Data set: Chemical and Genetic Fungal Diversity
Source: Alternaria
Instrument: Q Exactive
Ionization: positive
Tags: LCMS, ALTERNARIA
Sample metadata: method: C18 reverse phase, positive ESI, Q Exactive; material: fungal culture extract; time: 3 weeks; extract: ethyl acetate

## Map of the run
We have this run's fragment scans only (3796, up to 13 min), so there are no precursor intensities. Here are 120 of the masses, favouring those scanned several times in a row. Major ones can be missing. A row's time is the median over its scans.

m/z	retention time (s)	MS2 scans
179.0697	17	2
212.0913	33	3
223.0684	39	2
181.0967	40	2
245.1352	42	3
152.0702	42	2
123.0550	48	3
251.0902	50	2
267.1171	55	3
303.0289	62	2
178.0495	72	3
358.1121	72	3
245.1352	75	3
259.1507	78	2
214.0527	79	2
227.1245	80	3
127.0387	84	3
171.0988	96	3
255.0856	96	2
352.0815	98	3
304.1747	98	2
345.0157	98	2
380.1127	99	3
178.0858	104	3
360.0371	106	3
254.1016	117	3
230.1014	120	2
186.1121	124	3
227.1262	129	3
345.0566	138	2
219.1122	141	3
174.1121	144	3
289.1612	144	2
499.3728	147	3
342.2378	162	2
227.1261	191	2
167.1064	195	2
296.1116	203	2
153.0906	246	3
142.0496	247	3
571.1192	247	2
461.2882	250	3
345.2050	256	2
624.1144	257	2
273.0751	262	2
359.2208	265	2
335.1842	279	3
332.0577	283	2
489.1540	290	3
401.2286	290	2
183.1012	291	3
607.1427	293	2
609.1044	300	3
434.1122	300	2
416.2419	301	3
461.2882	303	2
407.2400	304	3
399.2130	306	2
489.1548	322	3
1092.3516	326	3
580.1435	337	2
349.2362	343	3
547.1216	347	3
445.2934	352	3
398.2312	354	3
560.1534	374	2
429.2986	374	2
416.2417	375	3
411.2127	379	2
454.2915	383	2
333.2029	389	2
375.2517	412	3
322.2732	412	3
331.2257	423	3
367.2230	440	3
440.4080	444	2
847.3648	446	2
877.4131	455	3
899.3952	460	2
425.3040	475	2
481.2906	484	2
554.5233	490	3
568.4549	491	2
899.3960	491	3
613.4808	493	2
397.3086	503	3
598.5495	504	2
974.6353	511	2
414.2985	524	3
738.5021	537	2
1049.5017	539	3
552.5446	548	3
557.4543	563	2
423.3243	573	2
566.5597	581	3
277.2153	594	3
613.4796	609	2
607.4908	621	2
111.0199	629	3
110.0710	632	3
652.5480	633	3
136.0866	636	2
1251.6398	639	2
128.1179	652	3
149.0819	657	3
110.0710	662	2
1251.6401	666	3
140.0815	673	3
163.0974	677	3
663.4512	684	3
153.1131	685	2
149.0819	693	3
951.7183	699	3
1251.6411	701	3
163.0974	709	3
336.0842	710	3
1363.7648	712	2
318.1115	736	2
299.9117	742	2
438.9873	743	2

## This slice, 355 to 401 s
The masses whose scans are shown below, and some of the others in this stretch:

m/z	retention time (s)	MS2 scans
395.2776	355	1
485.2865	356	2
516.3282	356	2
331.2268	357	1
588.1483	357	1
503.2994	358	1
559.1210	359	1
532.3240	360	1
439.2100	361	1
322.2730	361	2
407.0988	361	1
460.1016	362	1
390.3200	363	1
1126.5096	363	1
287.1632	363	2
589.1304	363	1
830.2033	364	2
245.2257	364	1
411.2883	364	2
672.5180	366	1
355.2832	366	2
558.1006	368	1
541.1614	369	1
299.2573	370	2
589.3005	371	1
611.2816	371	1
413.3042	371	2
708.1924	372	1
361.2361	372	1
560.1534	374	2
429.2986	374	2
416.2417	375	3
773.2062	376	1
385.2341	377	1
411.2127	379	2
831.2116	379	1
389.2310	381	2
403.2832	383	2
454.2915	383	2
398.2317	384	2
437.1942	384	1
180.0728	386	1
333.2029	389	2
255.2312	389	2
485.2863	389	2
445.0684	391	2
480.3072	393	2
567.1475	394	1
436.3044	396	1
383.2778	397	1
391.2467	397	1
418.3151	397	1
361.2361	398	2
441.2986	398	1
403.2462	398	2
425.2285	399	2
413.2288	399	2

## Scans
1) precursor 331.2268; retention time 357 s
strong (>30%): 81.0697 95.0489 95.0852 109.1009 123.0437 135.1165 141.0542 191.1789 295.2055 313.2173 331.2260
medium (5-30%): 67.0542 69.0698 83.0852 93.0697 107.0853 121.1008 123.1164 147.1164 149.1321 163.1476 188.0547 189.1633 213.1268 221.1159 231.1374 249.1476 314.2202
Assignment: The ion is C21H31O3+. Confidence 1.00. Class: Prenol lipids.
Peak formulas, by exact mass: 67.0542 = C5H7+ | 69.0698 = C5H9+ | 81.0697 = C6H9+ | 83.0852 = C6H11+ | 93.0697 = C7H9+ | 95.0489 = C6H7O+ | 95.0852 = C7H11+ | 107.0853 = C8H11+ | 109.1009 = C8H13+ | 121.1008 = C9H13+ | 123.0437 = C7H7O2+ | 123.1164 = C9H15+ | 135.1165 = C10H15+ loss of C11H16O3 | 141.0542 = C7H9O3+ loss of C14H22 | 147.1164 = C11H15+ loss of C10H16O3 | 149.1321 = C11H17+ loss of C10H14O3 | 163.1476 = C12H19+ loss of C9H12O3 | 189.1633 = C14H21+ loss of C7H10O3 | 191.1789 = C14H23+ loss of C7H8O3 | 213.1268 = C15H17O+ loss of C6H14O2 | 221.1159 = C13H17O3+ loss of C8H14 | 231.1374 = C15H19O2+ loss of C6H12O | 249.1476 = C15H21O3+ loss of C6H10 | 295.2055 = C21H27O+ loss of 2 H2O | 331.2260 = C21H31O3+ (precursor)

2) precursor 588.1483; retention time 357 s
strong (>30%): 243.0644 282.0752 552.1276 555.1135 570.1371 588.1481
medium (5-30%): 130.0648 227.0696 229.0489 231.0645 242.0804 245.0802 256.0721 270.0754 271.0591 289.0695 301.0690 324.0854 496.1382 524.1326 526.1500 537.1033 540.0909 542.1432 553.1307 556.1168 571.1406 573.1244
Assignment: The ion is C31H26NO11+. Confidence 0.96.
Peak formulas, by exact mass: 130.0648 = C9H8N+ | 227.0696 = C14H11O3+ | 229.0489 = C13H9O4+ | 231.0645 = C13H11O4+ | 242.0804 = C14H12NO3+ | 243.0644 = C14H11O4+ | 245.0802 = C14H13O4+ | 256.0721 = C15H12O4+• | 270.0754 = C15H12NO4+ | 271.0591 = C15H11O5+ | 282.0752 = C16H12NO4+ | 289.0695 = C15H13O6+ | 301.0690 = C16H13O6+ | 324.0854 = C18H14NO5+ | 496.1382 = C29H22NO7+ loss of C2H4O4 | 524.1326 = C30H22NO8+ loss of CH2O2 + H2O | 526.1500 = C30H24NO8+ loss of CH2O3 | 540.0909 = C29H18NO10+ | 542.1432 = C30H24NO9+ loss of CH2O2 | 552.1276 = C31H22NO9+ loss of 2 H2O | 555.1135 = C30H21NO10+• | 570.1371 = C31H24NO10+ loss of H2O | 573.1244 = C30H23NO11+• | 588.1481 = C31H26NO11+ (precursor)

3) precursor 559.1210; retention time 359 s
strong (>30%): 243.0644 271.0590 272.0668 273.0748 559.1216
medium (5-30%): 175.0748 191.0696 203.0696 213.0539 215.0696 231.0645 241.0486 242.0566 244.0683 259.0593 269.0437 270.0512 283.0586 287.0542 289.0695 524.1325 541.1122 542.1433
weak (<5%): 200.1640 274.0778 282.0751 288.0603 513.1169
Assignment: Likely formula C30H22O11 ([M+H]+, ion C30H23O11+). Confidence 0.82.
Peak formulas, by exact mass: 175.0748 = C11H11O2+ | 191.0696 = C11H11O3+ | 203.0696 = C12H11O3+ | 213.0539 = C13H9O3+ | 215.0696 = C13H11O3+ | 231.0645 = C13H11O4+ | 241.0486 = C14H9O4+ | 243.0644 = C14H11O4+ | 259.0593 = C14H11O5+ | 269.0437 = C15H9O5+ | 270.0512 = C15H10O5+• | 271.0590 = C15H11O5+ | 272.0668 = C15H12O5+• | 273.0748 = C15H13O5+ | 283.0586 = C16H11O5+ | 287.0542 = C15H11O6+ | 289.0695 = C15H13O6+ | 513.1169 = C29H21O9+ loss of CH2O2 | 541.1122 = C30H21O10+ loss of H2O | 559.1216 = C30H23O11+ (precursor)

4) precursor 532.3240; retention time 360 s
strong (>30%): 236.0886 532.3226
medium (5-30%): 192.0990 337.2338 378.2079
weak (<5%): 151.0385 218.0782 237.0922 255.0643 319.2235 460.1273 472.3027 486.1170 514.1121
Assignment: Ion formula probably C28H47NNaO7+. A better scan would help confirm this. Confidence 0.68.
Peak formulas, by exact mass: 151.0385 = C8H7O3+ | 192.0990 = C9H15NNaO2+ | 236.0886 = C10H15NNaO4+ | 255.0643 = C15H11O4+ | 337.2338 = C18H34NaO4+ loss of C10H13NO3 | 532.3226 = C28H47NNaO7+ (precursor)

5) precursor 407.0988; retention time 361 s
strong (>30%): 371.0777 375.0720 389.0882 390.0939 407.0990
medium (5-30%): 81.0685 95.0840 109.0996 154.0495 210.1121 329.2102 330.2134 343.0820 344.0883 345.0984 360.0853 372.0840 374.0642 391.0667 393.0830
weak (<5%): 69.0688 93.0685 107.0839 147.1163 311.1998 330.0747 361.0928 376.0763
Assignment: Precursor loses H2O to 389.0882, CH4O to 375.0720, 2 H2O to 371.0777. Fragments with one fitting formula: 154.0495 C7H8NO3+. Tentative formulas, best first: C20H15N4O6+ 0.10.

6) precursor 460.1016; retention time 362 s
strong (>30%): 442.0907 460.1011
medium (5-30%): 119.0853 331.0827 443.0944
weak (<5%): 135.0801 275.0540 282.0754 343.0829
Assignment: Ion formula probably C25H18NO8+. Confidence 0.66.
Peak formulas, by exact mass: 442.0907 = C25H16NO7+ loss of H2O | 460.1011 = C25H18NO8+ (precursor)

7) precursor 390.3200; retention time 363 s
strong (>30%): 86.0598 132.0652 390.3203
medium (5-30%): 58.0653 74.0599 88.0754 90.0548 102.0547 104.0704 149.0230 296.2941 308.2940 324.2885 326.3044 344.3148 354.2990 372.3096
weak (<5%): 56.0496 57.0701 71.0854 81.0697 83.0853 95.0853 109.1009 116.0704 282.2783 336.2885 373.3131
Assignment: Likely formula C21H43NO5 ([M+H]+, ion C21H44NO5+). Confidence 0.98.
Peak formulas, by exact mass: 56.0496 = C3H6N+ | 58.0653 = C3H8N+ | 74.0599 = C3H8NO+ | 81.0697 = C6H9+ | 86.0598 = C4H8NO+ | 88.0754 = C4H10NO+ | 90.0548 = C3H8NO2+ | 95.0853 = C7H11+ | 102.0547 = C4H8NO2+ | 104.0704 = C4H10NO2+ | 132.0652 = C5H10NO3+ | 282.2783 = C18H36NO+ loss of C3H8O4 | 296.2941 = C19H38NO+ loss of C2H6O4 | 308.2940 = C20H38NO+ | 324.2885 = C20H38NO2+ | 326.3044 = C20H40NO2+ loss of CH2O2 + H2O | 344.3148 = C20H42NO3+ loss of CH2O2 | 354.2990 = C21H40NO3+ loss of 2 H2O | 372.3096 = C21H42NO4+ loss of H2O | 390.3203 = C21H44NO5+ (precursor)
Candidates for C21H43NO5 [M+H]+, with the chance of each: 18% CCCCCCCCCCCCCCC(O)C(O)C(CO)NC(C)C(=O)O (in silico) | 82% none of these

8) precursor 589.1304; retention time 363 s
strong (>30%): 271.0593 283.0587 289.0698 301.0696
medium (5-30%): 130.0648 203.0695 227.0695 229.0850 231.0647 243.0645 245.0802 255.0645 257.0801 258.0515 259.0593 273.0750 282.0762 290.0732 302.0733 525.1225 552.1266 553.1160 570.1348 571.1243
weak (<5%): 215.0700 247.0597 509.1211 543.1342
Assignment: Ion formula probably C31H25O12+. A better scan would help confirm this. Confidence 0.55.
Peak formulas, by exact mass: 203.0695 = C12H11O3+ | 215.0700 = C13H11O3+ | 227.0695 = C14H11O3+ | 229.0850 = C14H13O3+ | 231.0647 = C13H11O4+ | 243.0645 = C14H11O4+ | 245.0802 = C14H13O4+ | 247.0597 = C13H11O5+ | 255.0645 = C15H11O4+ | 257.0801 = C15H13O4+ | 259.0593 = C14H11O5+ | 271.0593 = C15H11O5+ | 273.0750 = C15H13O5+ | 283.0587 = C16H11O5+ | 289.0698 = C15H13O6+ | 301.0696 = C16H13O6+ | 509.1211 = C30H21O8+ loss of CH4O4

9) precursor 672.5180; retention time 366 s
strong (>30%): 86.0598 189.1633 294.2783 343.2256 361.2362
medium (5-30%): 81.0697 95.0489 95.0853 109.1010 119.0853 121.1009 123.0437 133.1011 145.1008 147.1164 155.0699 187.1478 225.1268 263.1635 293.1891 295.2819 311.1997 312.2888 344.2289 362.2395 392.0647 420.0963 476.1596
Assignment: Tentative formulas, best first: C41H70NO6+ 0.74. Under C41H70NO6+: assigned ions: 361.2362 C22H33O4+, 343.2256 C22H31O3+, 312.2888 C19H38NO2+, 311.1997 C21H27O2+, 294.2783 C19H36NO+, 293.1891 C21H25O+, 263.1635 C16H23O3+, 225.1268 C16H17O+, 189.1633 C14H21+, 187.1478 C14H19+, 155.0699 C8H11O3+, 147.1164 C11H15+, 145.1008 C11H13+, 133.1011 C10H13+, 123.0437 C7H7O2+, 121.1009 C9H13+, 119.0853 C9H11+, 109.1010 C8H13+, 95.0853 C7H11+, 95.0489 C6H7O+, 81.0697 C6H9+.

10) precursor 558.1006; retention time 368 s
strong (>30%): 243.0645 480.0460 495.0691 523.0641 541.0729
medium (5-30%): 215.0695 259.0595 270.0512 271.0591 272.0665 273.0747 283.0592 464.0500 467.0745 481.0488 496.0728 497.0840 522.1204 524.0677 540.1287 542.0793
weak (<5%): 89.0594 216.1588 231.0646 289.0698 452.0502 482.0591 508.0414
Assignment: Likely formula C29H16O11 ([M+NH4]+, ion C29H20NO11+). Confidence 0.93.
Peak formulas, by exact mass: 215.0695 = C13H11O3+ | 243.0645 = C14H11O4+ | 259.0595 = C14H11O5+ | 271.0591 = C15H11O5+ | 273.0747 = C15H13O5+ | 283.0592 = C16H11O5+ | 467.0745 = C27H15O8+ loss of C2H5NO3 | 495.0691 = C28H15O9+ loss of CH5NO2 | 497.0840 = C28H17O9+ loss of CH3NO2 | 523.0641 = C29H15O10+ loss of H2O + NH3

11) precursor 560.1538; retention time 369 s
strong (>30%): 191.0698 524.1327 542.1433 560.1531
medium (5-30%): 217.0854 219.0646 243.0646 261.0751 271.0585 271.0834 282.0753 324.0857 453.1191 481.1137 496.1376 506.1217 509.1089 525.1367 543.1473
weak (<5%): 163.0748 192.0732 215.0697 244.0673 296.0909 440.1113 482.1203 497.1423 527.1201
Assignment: The ion is C30H26NO10+. Confidence 0.98.
Peak formulas, by exact mass: 163.0748 = C10H11O2+ | 191.0698 = C11H11O3+ | 215.0697 = C13H11O3+ | 217.0854 = C13H13O3+ | 219.0646 = C12H11O4+ | 243.0646 = C14H11O4+ | 261.0751 = C14H13O5+ | 271.0585 = C15H11O5+ | 271.0834 = C15H13NO4+• | 282.0753 = C16H12NO4+ | 324.0857 = C18H14NO5+ | 440.1113 = C26H18NO6+ loss of C4H8O4 | 496.1376 = C29H22NO7+ loss of CH2O2 + H2O | 506.1217 = C30H20NO7+ loss of 3 H2O | 509.1089 = C29H19NO8+• | 524.1327 = C30H22NO8+ loss of 2 H2O | 542.1433 = C30H24NO9+ loss of H2O | 560.1531 = C30H26NO10+ (precursor)

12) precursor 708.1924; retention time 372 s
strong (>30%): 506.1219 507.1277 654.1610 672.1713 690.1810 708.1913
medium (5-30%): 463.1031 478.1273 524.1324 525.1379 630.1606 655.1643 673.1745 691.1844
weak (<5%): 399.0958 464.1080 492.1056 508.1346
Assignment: Formula only (level 4): ion C29H36F2NO17+; adduct uncertain.
Peak formulas, by exact mass: 478.1273 = C26H21FNO7+ | 630.1606 = C27H30F2NO14+ loss of C2H6O3 | 654.1610 = C29H30F2NO14+ loss of 3 H2O | 672.1713 = C29H32F2NO15+ loss of 2 H2O | 690.1810 = C29H34F2NO16+ loss of H2O | 708.1913 = C29H36F2NO17+ (precursor)

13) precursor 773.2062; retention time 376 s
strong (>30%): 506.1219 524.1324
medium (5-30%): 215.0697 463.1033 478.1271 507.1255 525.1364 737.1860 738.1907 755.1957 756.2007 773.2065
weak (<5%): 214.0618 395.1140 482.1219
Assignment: Precursor loses H2O to 755.1957, 2 H2O to 737.1860.

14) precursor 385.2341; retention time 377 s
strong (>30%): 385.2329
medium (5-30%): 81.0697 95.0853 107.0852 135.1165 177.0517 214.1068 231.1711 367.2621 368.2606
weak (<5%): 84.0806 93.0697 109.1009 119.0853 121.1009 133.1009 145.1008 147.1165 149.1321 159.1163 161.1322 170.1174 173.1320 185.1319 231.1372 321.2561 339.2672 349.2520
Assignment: Fragments with one fitting formula: 173.1320 C13H17+, 170.1174 C9H16NO2+, 161.1322 C12H17+, 159.1163 C12H15+, 149.1321 C11H17+, 147.1165 C11H15+, 145.1008 C11H13+, 135.1165 C10H15+, 133.1009 C10H13+, 121.1009 C9H13+, 119.0853 C9H11+, 109.1009 C8H13+, 107.0852 C8H11+, 95.0853 C7H11+, 93.0697 C7H9+, 84.0806 C5H10N+, 81.0697 C6H9+.

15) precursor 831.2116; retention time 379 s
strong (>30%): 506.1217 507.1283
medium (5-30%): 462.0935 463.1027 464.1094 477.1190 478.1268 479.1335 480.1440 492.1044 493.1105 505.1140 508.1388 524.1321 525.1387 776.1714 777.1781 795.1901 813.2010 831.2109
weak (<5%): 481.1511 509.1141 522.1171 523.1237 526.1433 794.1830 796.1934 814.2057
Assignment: Precursor loses H2O to 813.2010, 2 H2O to 795.1901.

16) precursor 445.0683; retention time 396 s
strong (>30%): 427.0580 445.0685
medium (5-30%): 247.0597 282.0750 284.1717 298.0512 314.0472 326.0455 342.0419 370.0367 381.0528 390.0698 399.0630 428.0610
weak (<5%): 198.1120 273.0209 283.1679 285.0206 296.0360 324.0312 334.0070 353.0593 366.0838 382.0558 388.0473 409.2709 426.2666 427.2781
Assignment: Ion formula probably C20H17N2O8S+. Confidence 0.59.
Peak formulas, by exact mass: 247.0597 = C13H11O5+ loss of C7H6N2O3S | 273.0209 = C14H9O4S+ loss of C6H8N2O4 | 282.0750 = C16H12NO4+ loss of C4H5NO4S | 285.0206 = C15H9O4S+ loss of C5H8N2O4 | 296.0360 = C16H10NO3S+ loss of C4H7NO5 | 314.0472 = C16H12NO4S+ loss of C4H5NO4 | 324.0312 = C17H10NO4S+ loss of C3H7NO4 | 326.0455 = C14H14O7S+• | 342.0419 = C17H12NO5S+ loss of C3H5NO3 | 353.0593 = C18H13N2O4S+ loss of C2H4O4 | 370.0367 = C18H12NO6S+ loss of C2H5NO2 | 381.0528 = C19H13N2O5S+ loss of CH2O2 + H2O | 388.0473 = C18H14NO7S+ loss of C2H3NO | 399.0630 = C19H15N2O6S+ loss of CH2O2 | 427.0580 = C20H15N2O7S+ loss of H2O | 445.0685 = C20H17N2O8S+ (precursor)

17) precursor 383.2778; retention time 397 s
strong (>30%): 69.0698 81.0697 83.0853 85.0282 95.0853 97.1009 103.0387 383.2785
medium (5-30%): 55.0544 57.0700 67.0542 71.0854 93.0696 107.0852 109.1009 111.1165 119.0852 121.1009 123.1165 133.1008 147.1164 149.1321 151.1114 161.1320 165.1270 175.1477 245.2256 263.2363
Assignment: The ion is C22H39O5+. Confidence 0.99.
Peak formulas, by exact mass: 55.0544 = C4H7+ | 57.0700 = C4H9+ | 67.0542 = C5H7+ | 69.0698 = C5H9+ | 71.0854 = C5H11+ | 81.0697 = C6H9+ | 83.0853 = C6H11+ | 85.0282 = C4H5O2+ | 93.0696 = C7H9+ | 95.0853 = C7H11+ | 97.1009 = C7H13+ | 103.0387 = C4H7O3+ | 107.0852 = C8H11+ | 109.1009 = C8H13+ | 111.1165 = C8H15+ | 119.0852 = C9H11+ | 121.1009 = C9H13+ | 123.1165 = C9H15+ | 133.1008 = C10H13+ | 147.1164 = C11H15+ | 149.1321 = C11H17+ | 151.1114 = C10H15O+ | 161.1320 = C12H17+ | 165.1270 = C11H17O+ | 175.1477 = C13H19+ | 245.2256 = C18H29+ loss of C4H10O5 | 263.2363 = C18H31O+ loss of C4H8O4 | 383.2785 = C22H39O5+ (precursor)

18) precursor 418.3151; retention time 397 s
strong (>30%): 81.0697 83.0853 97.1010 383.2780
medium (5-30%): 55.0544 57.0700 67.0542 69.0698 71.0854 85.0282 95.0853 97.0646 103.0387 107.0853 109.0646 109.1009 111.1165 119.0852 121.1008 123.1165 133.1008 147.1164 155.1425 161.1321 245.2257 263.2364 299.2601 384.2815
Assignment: Likely formula C22H40O6 ([M+NH4]+, ion C22H44NO6+). Confidence 0.99.
Peak formulas, by exact mass: 55.0544 = C4H7+ | 57.0700 = C4H9+ | 67.0542 = C5H7+ | 69.0698 = C5H9+ | 71.0854 = C5H11+ | 81.0697 = C6H9+ | 83.0853 = C6H11+ | 85.0282 = C4H5O2+ | 95.0853 = C7H11+ | 97.0646 = C6H9O+ | 97.1010 = C7H13+ | 103.0387 = C4H7O3+ | 107.0853 = C8H11+ | 109.0646 = C7H9O+ | 109.1009 = C8H13+ | 111.1165 = C8H15+ | 119.0852 = C9H11+ | 121.1008 = C9H13+ | 123.1165 = C9H15+ | 133.1008 = C10H13+ | 147.1164 = C11H15+ | 155.1425 = C10H19O+ | 161.1321 = C12H17+ | 299.2601 = C21H33N+• | 383.2780 = C22H39O5+ loss of H2O + NH3

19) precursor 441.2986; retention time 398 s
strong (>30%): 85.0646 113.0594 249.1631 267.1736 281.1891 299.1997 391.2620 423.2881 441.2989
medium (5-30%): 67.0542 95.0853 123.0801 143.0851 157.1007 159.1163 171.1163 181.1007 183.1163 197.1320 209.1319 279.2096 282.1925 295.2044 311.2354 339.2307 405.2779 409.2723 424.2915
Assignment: The ion is C28H41O4+. Confidence 0.94.
Peak formulas, by exact mass: 67.0542 = C5H7+ | 85.0646 = C5H9O+ | 95.0853 = C7H11+ | 113.0594 = C6H9O2+ | 123.0801 = C8H11O+ | 143.0851 = C11H11+ | 157.1007 = C12H13+ | 159.1163 = C12H15+ | 171.1163 = C13H15+ | 181.1007 = C14H13+ | 183.1163 = C14H15+ | 197.1320 = C15H17+ | 209.1319 = C16H17+ | 249.1631 = C19H21+ loss of C9H20O4 | 267.1736 = C19H23O+ loss of C9H18O3 | 279.2096 = C21H27+ loss of C7H14O4 | 281.1891 = C20H25O+ loss of C8H16O3 | 295.2044 = C21H27O+ loss of C7H14O3 | 299.1997 = C20H27O2+ loss of C8H14O2 | 311.2354 = C22H31O+ loss of C6H10O3 | 339.2307 = C23H31O2+ loss of C5H10O2 | 391.2620 = C27H35O2+ | 405.2779 = C28H37O2+ loss of 2 H2O | 409.2723 = C27H37O3+ loss of CH4O | 423.2881 = C28H39O3+ loss of H2O | 441.2989 = C28H41O4+ (precursor)

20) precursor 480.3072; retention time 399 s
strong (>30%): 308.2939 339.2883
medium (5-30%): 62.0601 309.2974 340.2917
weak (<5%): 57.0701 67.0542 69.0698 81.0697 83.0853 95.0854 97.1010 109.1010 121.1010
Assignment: lysophosphatidylethanolamine; LPE 18:1; C23H46NO7P; [M+H]+.
Peak formulas, by exact mass: 62.0601 = C2H8NO+ | 69.0698 = C5H9+ | 81.0697 = C6H9+ | 83.0853 = C6H11+ | 95.0854 = C7H11+ | 308.2939 = C20H38NO+ loss of C3H9O6P | 339.2883 = C21H39O3+ loss of C2H8NO4P

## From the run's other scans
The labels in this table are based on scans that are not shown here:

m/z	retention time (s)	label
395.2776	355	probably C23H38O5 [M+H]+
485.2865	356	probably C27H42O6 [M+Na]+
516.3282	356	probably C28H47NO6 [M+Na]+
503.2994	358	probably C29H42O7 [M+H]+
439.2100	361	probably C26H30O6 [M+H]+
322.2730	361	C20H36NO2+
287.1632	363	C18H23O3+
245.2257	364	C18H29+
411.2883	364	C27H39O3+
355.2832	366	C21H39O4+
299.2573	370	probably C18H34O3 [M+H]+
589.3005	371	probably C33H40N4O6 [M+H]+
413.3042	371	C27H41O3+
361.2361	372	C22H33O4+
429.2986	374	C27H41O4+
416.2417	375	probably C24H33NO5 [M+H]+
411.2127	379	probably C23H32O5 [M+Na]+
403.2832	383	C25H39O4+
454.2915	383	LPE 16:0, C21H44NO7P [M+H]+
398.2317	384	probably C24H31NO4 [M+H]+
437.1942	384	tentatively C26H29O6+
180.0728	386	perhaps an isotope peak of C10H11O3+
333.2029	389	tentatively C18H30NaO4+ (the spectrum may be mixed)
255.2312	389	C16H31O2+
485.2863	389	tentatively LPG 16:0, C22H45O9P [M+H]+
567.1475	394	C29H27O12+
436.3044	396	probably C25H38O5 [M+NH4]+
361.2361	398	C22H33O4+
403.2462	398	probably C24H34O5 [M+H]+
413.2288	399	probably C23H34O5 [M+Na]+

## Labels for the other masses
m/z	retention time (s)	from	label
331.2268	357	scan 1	C21H31O3+
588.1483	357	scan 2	C31H26NO11+
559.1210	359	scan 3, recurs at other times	probably C30H22O11 [M+H]+ (perhaps background, or a peak's tail)
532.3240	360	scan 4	tentatively C28H47NNaO7+
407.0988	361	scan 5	unknown
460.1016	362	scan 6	tentatively C25H18NO8+
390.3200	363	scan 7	probably C21H43NO5 [M+H]+
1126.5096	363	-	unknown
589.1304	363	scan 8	tentatively C31H25O12+
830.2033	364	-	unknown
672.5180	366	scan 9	unknown
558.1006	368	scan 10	probably C29H16O11 [M+NH4]+
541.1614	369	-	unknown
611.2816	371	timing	probably [M+Na]+ of the molecule that gives 589.3005 (C33H40N4O6)
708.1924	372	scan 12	C29H36F2NO17+
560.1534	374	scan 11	C30H26NO10+
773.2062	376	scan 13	unknown
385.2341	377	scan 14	unknown
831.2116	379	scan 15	unknown
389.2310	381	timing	probably [M+H]+ of the molecule that gives 411.2127 (C23H32O5)
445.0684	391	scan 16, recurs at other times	tentatively C20H17N2O8S+ (perhaps background, or a peak's tail)
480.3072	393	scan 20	LPE 18:1, C23H46NO7P [M+H]+
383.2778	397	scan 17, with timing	probably [M+H-H2O]+ of the molecule that gives 418.3151 (C22H40O6)
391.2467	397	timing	probably [M+H]+ of the molecule that gives 413.2288 (C23H34O5)
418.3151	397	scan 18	probably C22H40O6 [M+NH4]+
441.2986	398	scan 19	C28H41O4+
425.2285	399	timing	probably [M+Na]+ of the molecule that gives 403.2462 (C24H34O5)

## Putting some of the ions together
- At 371 s, 2 masses probably come from one molecule, C33H40N4O6: 589.3005 [M+H]+ and 611.2816 [M+Na]+.
- At 379 s, 2 masses probably come from one molecule, C23H32O5: 411.2127 [M+Na]+ and 389.2310 [M+H]+.
- At 397 s, 2 masses probably come from one molecule, C22H40O6: 418.3151 [M+NH4]+ and 383.2778 [M+H-H2O]+.
- At 398 s, 2 masses probably come from one molecule, C24H34O5: 403.2462 [M+H]+ and 425.2285 [M+Na]+.
- At 399 s, 2 masses probably come from one molecule, C23H34O5: 413.2288 [M+Na]+ and 391.2467 [M+H]+.